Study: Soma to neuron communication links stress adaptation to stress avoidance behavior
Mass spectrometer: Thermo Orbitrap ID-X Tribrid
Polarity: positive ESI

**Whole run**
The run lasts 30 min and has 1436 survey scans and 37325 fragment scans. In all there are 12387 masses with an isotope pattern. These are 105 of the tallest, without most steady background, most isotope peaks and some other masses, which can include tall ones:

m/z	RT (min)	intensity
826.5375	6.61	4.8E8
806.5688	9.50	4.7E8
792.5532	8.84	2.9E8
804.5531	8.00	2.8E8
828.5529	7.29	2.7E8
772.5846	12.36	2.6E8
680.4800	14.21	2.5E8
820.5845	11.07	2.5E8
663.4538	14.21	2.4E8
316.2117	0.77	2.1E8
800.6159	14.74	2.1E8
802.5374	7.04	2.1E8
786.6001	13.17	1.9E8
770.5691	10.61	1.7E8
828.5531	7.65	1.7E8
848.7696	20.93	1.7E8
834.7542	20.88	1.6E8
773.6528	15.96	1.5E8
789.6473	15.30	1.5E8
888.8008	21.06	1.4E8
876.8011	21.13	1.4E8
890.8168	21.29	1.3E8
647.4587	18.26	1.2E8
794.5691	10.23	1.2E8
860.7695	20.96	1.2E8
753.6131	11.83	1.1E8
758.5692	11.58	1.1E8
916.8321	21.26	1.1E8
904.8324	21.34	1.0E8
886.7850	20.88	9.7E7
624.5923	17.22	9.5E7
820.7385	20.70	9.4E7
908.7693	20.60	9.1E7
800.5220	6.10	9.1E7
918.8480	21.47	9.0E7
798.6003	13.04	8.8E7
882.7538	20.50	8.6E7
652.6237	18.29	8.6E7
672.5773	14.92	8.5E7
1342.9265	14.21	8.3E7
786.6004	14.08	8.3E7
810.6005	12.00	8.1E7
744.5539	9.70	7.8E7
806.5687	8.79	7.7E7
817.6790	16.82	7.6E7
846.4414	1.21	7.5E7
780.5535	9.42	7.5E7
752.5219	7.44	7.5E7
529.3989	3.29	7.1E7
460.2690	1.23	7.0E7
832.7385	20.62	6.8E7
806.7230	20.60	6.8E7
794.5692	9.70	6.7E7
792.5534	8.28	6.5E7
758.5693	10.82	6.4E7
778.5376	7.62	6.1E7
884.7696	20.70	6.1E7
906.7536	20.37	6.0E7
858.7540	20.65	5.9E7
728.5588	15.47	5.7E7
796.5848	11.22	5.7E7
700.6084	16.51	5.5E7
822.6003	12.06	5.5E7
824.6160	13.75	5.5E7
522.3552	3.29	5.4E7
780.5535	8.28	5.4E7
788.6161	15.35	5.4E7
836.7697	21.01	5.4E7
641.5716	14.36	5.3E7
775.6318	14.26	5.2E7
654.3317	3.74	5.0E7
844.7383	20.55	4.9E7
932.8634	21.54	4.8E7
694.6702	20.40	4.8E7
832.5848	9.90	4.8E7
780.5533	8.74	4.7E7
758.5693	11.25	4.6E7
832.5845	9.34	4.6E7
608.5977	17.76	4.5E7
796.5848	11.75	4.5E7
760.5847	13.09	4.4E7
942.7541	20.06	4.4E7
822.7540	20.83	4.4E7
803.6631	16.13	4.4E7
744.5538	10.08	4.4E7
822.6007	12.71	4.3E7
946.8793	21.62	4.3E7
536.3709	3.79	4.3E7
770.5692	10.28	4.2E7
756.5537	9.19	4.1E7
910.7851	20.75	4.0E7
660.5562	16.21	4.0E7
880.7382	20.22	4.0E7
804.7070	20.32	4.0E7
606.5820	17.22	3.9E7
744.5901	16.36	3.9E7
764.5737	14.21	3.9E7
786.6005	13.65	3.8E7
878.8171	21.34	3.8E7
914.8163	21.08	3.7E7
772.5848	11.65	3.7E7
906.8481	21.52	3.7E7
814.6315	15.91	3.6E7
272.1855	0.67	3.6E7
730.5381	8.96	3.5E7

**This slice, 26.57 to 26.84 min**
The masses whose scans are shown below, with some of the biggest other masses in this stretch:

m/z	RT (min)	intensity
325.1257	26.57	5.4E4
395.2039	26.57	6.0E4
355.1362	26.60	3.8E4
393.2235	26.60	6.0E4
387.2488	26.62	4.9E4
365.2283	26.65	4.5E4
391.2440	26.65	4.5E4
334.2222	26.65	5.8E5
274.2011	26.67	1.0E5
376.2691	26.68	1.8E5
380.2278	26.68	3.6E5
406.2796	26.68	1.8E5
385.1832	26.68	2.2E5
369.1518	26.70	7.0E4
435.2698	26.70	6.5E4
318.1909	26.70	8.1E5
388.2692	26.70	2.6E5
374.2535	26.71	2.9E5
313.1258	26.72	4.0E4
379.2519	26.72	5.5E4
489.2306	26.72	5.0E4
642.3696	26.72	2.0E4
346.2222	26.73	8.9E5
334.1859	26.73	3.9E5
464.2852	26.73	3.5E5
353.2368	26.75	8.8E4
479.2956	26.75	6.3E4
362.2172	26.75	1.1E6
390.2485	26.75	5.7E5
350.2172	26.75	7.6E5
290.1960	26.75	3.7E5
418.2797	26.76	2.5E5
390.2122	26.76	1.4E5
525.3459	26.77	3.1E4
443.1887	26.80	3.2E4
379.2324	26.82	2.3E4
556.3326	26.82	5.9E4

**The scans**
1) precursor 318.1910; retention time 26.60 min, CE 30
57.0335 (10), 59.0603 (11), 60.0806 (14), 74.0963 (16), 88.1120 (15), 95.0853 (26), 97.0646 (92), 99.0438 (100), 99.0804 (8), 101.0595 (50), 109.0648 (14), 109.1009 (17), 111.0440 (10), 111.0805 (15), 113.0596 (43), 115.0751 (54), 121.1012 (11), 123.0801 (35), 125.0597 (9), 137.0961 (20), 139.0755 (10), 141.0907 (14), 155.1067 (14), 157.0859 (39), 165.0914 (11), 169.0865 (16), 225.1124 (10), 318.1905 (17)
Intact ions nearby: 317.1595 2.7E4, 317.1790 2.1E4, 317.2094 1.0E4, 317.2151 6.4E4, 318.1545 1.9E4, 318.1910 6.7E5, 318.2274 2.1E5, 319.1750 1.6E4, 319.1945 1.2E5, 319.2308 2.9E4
Composition C15H28NO6+; not identified further.
Fragment ions: 318.1905 precursor; 225.1124 C12H17O4+; 169.0865 C9H13O3+ (C6H15NO3 lost); 165.0914 C10H13O2+; 157.0859 C8H13O3+ (C7H15NO3 lost); 155.1067 C9H15O2+ (C6H13NO4 lost); 141.0907 C8H13O2+ (C7H15NO4 lost); 139.0755 C8H11O2+ (C7H17NO4 lost); 137.0961 C9H13O+ (C6H15NO5 lost); 125.0597 C7H9O2+ (C8H19NO4 lost); 123.0801 C8H11O+ (C7H17NO5 lost); 121.1012 C9H13+ (C6H15NO6 lost); 115.0751 C6H11O2+; 113.0596 C6H9O2+; 111.0805 C7H11O+; 111.0440 C6H7O2+; 109.1009 C8H13+; 109.0648 C7H9O+; 101.0595 C5H9O2+; 99.0804 C6H11O+; 99.0438 C5H7O2+; 97.0646 C6H9O+; 95.0853 C7H11+; 57.0335 C3H5O+

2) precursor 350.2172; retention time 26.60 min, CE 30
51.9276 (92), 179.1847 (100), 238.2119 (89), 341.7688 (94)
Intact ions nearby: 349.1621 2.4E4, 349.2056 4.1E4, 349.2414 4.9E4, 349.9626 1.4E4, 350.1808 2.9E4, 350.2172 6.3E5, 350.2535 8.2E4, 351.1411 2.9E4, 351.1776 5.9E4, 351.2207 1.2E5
Composition C16H32NO7+; not identified further. A better scan would help confirm this. Much of the strong signal is not assigned to this ion.

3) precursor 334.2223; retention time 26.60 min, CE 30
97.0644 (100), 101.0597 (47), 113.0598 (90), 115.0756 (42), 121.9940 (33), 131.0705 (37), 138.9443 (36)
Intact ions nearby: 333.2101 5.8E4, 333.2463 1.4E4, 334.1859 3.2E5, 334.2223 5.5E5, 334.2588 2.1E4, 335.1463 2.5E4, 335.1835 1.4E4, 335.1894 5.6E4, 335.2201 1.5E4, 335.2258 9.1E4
Composition C16H32NO6+; not identified further.
Fragment ions: 131.0705 C6H11O3+; 115.0756 C6H11O2+; 113.0598 C6H9O2+; 101.0597 C5H9O2+; 97.0644 C6H9O+

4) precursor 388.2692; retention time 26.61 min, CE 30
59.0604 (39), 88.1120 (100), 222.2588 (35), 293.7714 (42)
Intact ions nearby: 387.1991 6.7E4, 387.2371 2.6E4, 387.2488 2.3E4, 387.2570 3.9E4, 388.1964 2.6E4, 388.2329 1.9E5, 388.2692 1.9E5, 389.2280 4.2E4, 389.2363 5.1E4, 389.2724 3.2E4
Best ion formula, uncertain: C20H38NO6+. A better scan would help confirm this. Much of the strong signal is not assigned to this ion. The spectrum may be mixed.

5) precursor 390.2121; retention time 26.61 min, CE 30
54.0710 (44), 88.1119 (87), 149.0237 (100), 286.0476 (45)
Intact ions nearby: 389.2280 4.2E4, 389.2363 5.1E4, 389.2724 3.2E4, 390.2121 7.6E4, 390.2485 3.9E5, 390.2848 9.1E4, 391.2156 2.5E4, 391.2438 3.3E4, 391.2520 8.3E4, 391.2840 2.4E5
Best ion formula, uncertain: C18H32NO8+. A better scan would help confirm this. The spectrum may be mixed.
Fragment ions: 149.0237 C8H5O3+; 88.1119 C5H14N+

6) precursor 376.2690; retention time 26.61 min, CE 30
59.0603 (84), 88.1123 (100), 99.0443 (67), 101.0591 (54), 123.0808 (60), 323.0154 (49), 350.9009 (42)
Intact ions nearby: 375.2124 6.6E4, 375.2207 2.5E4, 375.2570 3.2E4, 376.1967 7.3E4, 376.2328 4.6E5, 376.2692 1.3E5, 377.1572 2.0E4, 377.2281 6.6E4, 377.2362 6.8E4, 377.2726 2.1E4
Best ion formula, uncertain: C19H38NO6+. A better scan would help confirm this. The spectrum may be mixed.
Fragment ions: 123.0808 C8H11O+; 101.0591 C5H9O2+; 99.0443 C5H7O2+; 88.1123 C5H14N+

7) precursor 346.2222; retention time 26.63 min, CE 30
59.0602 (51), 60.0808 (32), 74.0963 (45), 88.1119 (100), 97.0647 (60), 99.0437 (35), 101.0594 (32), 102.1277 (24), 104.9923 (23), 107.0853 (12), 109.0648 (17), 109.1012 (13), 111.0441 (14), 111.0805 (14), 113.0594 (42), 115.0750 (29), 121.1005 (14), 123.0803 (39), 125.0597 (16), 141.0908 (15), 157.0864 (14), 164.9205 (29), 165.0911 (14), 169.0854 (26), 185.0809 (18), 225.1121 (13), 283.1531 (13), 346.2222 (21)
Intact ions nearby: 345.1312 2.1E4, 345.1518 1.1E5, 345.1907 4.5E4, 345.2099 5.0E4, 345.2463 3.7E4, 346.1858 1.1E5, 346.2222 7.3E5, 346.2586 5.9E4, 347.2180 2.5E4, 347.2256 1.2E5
Best ion formula, uncertain: C17H32NO6+. This ion alone may not settle the call.
Fragment ions: 346.2222 precursor; 283.1531 C15H23O5+; 185.0809 C9H13O4+ (C8H19NO2 lost); 169.0854 C9H13O3+ (C8H19NO3 lost); 165.0911 C10H13O2+; 157.0864 C8H13O3+ (C9H19NO3 lost); 141.0908 C8H13O2+; 125.0597 C7H9O2+; 123.0803 C8H11O+; 121.1005 C9H13+; 115.0750 C6H11O2+; 113.0594 C6H9O2+; 111.0805 C7H11O+; 111.0441 C6H7O2+; 109.1012 C8H13+; 109.0648 C7H9O+; 107.0853 C8H11+; 102.1277 C6H16N+; 101.0594 C5H9O2+; 99.0437 C5H7O2+; 97.0647 C6H9O+; 88.1119 C5H14N+; 74.0963 C4H12N+; 60.0808 C3H10N+

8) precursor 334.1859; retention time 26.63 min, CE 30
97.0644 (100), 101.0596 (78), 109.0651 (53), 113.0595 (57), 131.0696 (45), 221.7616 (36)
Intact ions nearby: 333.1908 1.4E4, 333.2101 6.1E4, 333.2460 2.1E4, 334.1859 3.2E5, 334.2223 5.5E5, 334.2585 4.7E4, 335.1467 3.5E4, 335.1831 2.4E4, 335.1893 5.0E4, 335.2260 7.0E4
C15H28NO7+; most likely C15H24O7 as [M+NH4]+. No structure assigned. The spectrum may be mixed.
Fragment ions: 131.0696 C6H11O3+; 113.0595 C6H9O2+; 109.0651 C7H9O+; 101.0596 C5H9O2+; 97.0644 C6H9O+

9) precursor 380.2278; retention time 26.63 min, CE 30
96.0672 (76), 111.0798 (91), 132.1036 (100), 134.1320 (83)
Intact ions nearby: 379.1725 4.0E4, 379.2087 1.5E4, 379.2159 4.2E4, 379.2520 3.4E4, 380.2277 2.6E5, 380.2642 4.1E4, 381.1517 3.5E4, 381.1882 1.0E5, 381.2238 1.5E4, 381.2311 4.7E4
Composition C17H34NO8+; not identified further. A better scan would help confirm this. Much of the strong signal is not assigned to this ion.

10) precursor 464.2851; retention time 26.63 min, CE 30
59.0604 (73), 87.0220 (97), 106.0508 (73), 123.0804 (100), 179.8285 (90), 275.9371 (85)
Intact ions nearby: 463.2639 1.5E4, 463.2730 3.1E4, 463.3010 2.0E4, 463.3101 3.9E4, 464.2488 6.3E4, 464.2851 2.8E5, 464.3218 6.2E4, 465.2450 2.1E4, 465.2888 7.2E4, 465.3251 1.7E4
Best ion formula, uncertain: C22H42NO9+. A better scan would help confirm this.

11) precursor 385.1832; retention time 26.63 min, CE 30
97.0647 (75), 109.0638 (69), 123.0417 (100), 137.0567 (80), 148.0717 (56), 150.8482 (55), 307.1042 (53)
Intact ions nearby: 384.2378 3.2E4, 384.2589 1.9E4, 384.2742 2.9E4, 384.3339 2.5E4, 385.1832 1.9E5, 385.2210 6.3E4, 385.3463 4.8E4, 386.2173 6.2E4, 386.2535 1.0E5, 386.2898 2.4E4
C17H30NaO8+; most likely C17H30O8 as [M+Na]+. No structure assigned. This ion alone may not settle the call.
Fragment ions: 137.0567 C6H10NaO2+; 123.0417 C5H8NaO2+; 109.0638 C7H9O+; 97.0647 C6H9O+

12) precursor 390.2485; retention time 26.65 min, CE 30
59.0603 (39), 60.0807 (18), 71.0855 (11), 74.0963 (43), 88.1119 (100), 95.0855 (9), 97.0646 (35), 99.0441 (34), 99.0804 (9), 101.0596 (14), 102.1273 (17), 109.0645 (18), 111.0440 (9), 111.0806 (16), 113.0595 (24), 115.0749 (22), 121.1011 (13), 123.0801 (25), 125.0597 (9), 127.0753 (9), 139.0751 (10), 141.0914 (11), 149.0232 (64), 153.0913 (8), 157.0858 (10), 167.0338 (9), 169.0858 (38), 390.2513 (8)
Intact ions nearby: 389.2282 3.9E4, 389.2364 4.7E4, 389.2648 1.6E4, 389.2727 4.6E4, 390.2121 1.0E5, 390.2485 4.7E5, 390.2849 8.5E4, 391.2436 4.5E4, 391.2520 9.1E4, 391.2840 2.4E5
Best ion formula, uncertain: C19H36NO7+. A better scan would help confirm this.
Fragment ions: 390.2513 precursor; 169.0858 C9H13O3+; 167.0338 C8H7O4+; 157.0858 C8H13O3+; 153.0913 C9H13O2+; 149.0232 C8H5O3+; 141.0914 C8H13O2+; 139.0751 C8H11O2+; 127.0753 C7H11O2+; 125.0597 C7H9O2+; 123.0801 C8H11O+; 121.1011 C9H13+; 115.0749 C6H11O2+; 113.0595 C6H9O2+; 111.0806 C7H11O+; 111.0440 C6H7O2+; 109.0645 C7H9O+; 102.1273 C6H16N+; 101.0596 C5H9O2+; 99.0804 C6H11O+; 99.0441 C5H7O2+; 97.0646 C6H9O+; 95.0855 C7H11+; 88.1119 C5H14N+; 74.0963 C4H12N+; 71.0855 C5H11+; 60.0807 C3H10N+

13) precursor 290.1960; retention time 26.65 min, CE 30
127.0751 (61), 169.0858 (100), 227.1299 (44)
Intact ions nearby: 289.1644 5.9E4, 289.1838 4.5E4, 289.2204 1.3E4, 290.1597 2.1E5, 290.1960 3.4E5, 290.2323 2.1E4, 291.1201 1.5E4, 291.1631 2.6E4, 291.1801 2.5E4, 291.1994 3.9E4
Best ion formula, uncertain: C14H28NO5+. A better scan would help confirm this.

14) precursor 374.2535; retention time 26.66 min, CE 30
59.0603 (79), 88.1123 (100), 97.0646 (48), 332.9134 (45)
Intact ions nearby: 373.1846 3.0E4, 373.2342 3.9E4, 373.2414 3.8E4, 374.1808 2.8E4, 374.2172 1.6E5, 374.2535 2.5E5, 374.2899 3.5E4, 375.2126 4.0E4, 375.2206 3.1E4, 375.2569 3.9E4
Best ion formula, uncertain: C19H36NO6+. A better scan would help confirm this.
Fragment ions: 97.0646 C6H9O+; 88.1123 C5H14N+

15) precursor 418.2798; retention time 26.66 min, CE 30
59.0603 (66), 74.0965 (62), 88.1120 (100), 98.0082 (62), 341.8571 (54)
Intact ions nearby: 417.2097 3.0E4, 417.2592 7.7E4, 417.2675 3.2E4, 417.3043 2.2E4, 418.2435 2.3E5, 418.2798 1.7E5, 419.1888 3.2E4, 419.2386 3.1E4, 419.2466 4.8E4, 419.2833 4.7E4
Best ion formula, uncertain: C21H40NO7+. This ion alone may not settle the call. Much of the strong signal is not assigned to this ion. The spectrum may be mixed.

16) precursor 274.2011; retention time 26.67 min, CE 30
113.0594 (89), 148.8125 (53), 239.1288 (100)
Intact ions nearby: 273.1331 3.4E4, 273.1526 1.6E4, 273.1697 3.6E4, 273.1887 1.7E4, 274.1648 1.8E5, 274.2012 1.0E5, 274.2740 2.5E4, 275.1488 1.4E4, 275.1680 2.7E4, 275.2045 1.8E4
Best ion formula, uncertain: C14H28NO4+. A better scan would help confirm this. The spectrum may be mixed.

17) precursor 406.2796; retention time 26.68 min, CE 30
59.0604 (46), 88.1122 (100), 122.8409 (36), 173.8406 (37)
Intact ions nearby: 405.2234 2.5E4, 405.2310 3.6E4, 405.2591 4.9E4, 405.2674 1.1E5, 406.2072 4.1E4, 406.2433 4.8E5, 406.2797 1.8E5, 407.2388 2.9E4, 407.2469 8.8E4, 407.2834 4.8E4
Best ion formula, uncertain: C20H40NO7+. A better scan would help confirm this. Much of the strong signal is not assigned to this ion. The spectrum may be mixed.

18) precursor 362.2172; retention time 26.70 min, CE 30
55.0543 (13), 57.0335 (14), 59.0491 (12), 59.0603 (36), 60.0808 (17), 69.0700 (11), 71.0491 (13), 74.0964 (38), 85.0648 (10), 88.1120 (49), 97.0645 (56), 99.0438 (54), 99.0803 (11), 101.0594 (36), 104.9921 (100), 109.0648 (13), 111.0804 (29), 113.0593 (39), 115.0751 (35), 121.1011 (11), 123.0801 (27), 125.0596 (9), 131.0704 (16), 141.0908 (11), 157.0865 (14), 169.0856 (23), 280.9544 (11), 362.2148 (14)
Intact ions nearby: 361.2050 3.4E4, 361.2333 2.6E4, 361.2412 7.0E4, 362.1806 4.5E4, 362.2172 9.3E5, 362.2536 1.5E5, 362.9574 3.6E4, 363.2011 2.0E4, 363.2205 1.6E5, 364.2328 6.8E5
Best ion formula, uncertain: C17H32NO7+.
Fragment ions: 362.2148 precursor; 169.0856 C9H13O3+ (C8H19NO4 lost); 157.0865 C8H13O3+; 141.0908 C8H13O2+; 131.0704 C6H11O3+; 125.0596 C7H9O2+; 123.0801 C8H11O+; 121.1011 C9H13+; 115.0751 C6H11O2+; 113.0593 C6H9O2+; 111.0804 C7H11O+; 109.0648 C7H9O+; 101.0594 C5H9O2+; 99.0803 C6H11O+; 99.0438 C5H7O2+; 97.0645 C6H9O+; 85.0648 C5H9O+; 71.0491 C4H7O+; 69.0700 C5H9+; 59.0491 C3H7O+; 57.0335 C3H5O+; 55.0543 C4H7+

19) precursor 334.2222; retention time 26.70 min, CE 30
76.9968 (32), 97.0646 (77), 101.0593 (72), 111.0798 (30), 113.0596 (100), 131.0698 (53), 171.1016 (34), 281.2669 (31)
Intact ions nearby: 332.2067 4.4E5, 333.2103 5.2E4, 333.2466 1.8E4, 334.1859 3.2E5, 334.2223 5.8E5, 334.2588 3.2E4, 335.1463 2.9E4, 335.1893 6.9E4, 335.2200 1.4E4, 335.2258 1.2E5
Composition C16H32NO6+; not identified further.
Fragment ions: 171.1016 C9H15O3+ (C7H17NO3 lost); 131.0698 C6H11O3+; 113.0596 C6H9O2+; 111.0798 C7H11O+; 101.0593 C5H9O2+; 97.0646 C6H9O+

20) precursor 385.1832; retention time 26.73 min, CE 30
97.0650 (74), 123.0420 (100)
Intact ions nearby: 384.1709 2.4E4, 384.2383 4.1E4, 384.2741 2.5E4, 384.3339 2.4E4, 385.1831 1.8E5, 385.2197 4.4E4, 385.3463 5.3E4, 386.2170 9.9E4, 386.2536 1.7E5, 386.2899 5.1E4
C17H30NaO8+; most likely C17H30O8 as [M+Na]+. No structure assigned. This ion alone may not settle the call.
Fragment ions: 123.0420 C5H8NaO2+; 97.0650 C6H9O+

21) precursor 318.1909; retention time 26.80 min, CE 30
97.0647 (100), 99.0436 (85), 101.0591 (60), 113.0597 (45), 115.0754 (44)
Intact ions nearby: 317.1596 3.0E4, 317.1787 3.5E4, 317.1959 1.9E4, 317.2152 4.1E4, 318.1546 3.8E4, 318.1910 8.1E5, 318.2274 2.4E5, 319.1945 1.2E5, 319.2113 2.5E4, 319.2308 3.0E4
Best ion formula, uncertain: C15H28NO6+.
Fragment ions: 115.0754 C6H11O2+; 113.0597 C6H9O2+; 101.0591 C5H9O2+; 99.0436 C5H7O2+; 97.0647 C6H9O+

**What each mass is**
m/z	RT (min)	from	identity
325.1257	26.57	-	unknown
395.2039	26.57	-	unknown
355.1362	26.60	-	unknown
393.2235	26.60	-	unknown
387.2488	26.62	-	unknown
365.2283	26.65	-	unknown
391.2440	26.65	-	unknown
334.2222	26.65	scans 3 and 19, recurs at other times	C16H32NO6+ (perhaps background, or a peak's tail)
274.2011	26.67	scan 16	tentatively C14H28NO4+ (the spectrum may be mixed)
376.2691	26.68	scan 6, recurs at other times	tentatively C19H38NO6+ (the spectrum may be mixed) (perhaps background, or a peak's tail)
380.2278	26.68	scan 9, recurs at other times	probably C17H34NO8+ (the spectrum may be mixed) (perhaps background, or a peak's tail)
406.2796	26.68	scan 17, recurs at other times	tentatively C20H40NO7+ (the spectrum may be mixed) (perhaps background, or a peak's tail)
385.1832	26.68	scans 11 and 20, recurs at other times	probably C17H30O8 [M+Na]+ (perhaps background, or a peak's tail)
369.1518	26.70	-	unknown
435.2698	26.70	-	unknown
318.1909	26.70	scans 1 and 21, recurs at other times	C15H28NO6+ (perhaps background, or a peak's tail)
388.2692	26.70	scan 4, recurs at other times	tentatively C20H38NO6+ (the spectrum may be mixed) (perhaps background, or a peak's tail)
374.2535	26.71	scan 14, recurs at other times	tentatively C19H36NO6+ (perhaps background, or a peak's tail)
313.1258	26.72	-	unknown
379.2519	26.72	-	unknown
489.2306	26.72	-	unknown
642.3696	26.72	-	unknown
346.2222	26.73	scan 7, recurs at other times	tentatively C17H32NO6+ (perhaps background, or a peak's tail)
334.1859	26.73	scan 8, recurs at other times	probably C15H24O7 [M+NH4]+ (the spectrum may be mixed) (perhaps background, or a peak's tail)
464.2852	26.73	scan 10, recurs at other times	tentatively C22H42NO9+ (perhaps background, or a peak's tail)
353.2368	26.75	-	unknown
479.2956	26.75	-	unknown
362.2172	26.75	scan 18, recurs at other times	tentatively C17H32NO7+ (perhaps background, or a peak's tail)
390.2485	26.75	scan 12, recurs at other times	tentatively C19H36NO7+ (perhaps background, or a peak's tail)
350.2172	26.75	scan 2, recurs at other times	probably C16H32NO7+ (the spectrum may be mixed) (perhaps background, or a peak's tail)
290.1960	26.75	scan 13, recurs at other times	tentatively C14H28NO5+ (perhaps background, or a peak's tail)
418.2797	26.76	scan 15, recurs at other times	tentatively C21H40NO7+ (the spectrum may be mixed) (perhaps background, or a peak's tail)
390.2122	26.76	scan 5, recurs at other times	tentatively C18H32NO8+ (the spectrum may be mixed) (perhaps background, or a peak's tail)
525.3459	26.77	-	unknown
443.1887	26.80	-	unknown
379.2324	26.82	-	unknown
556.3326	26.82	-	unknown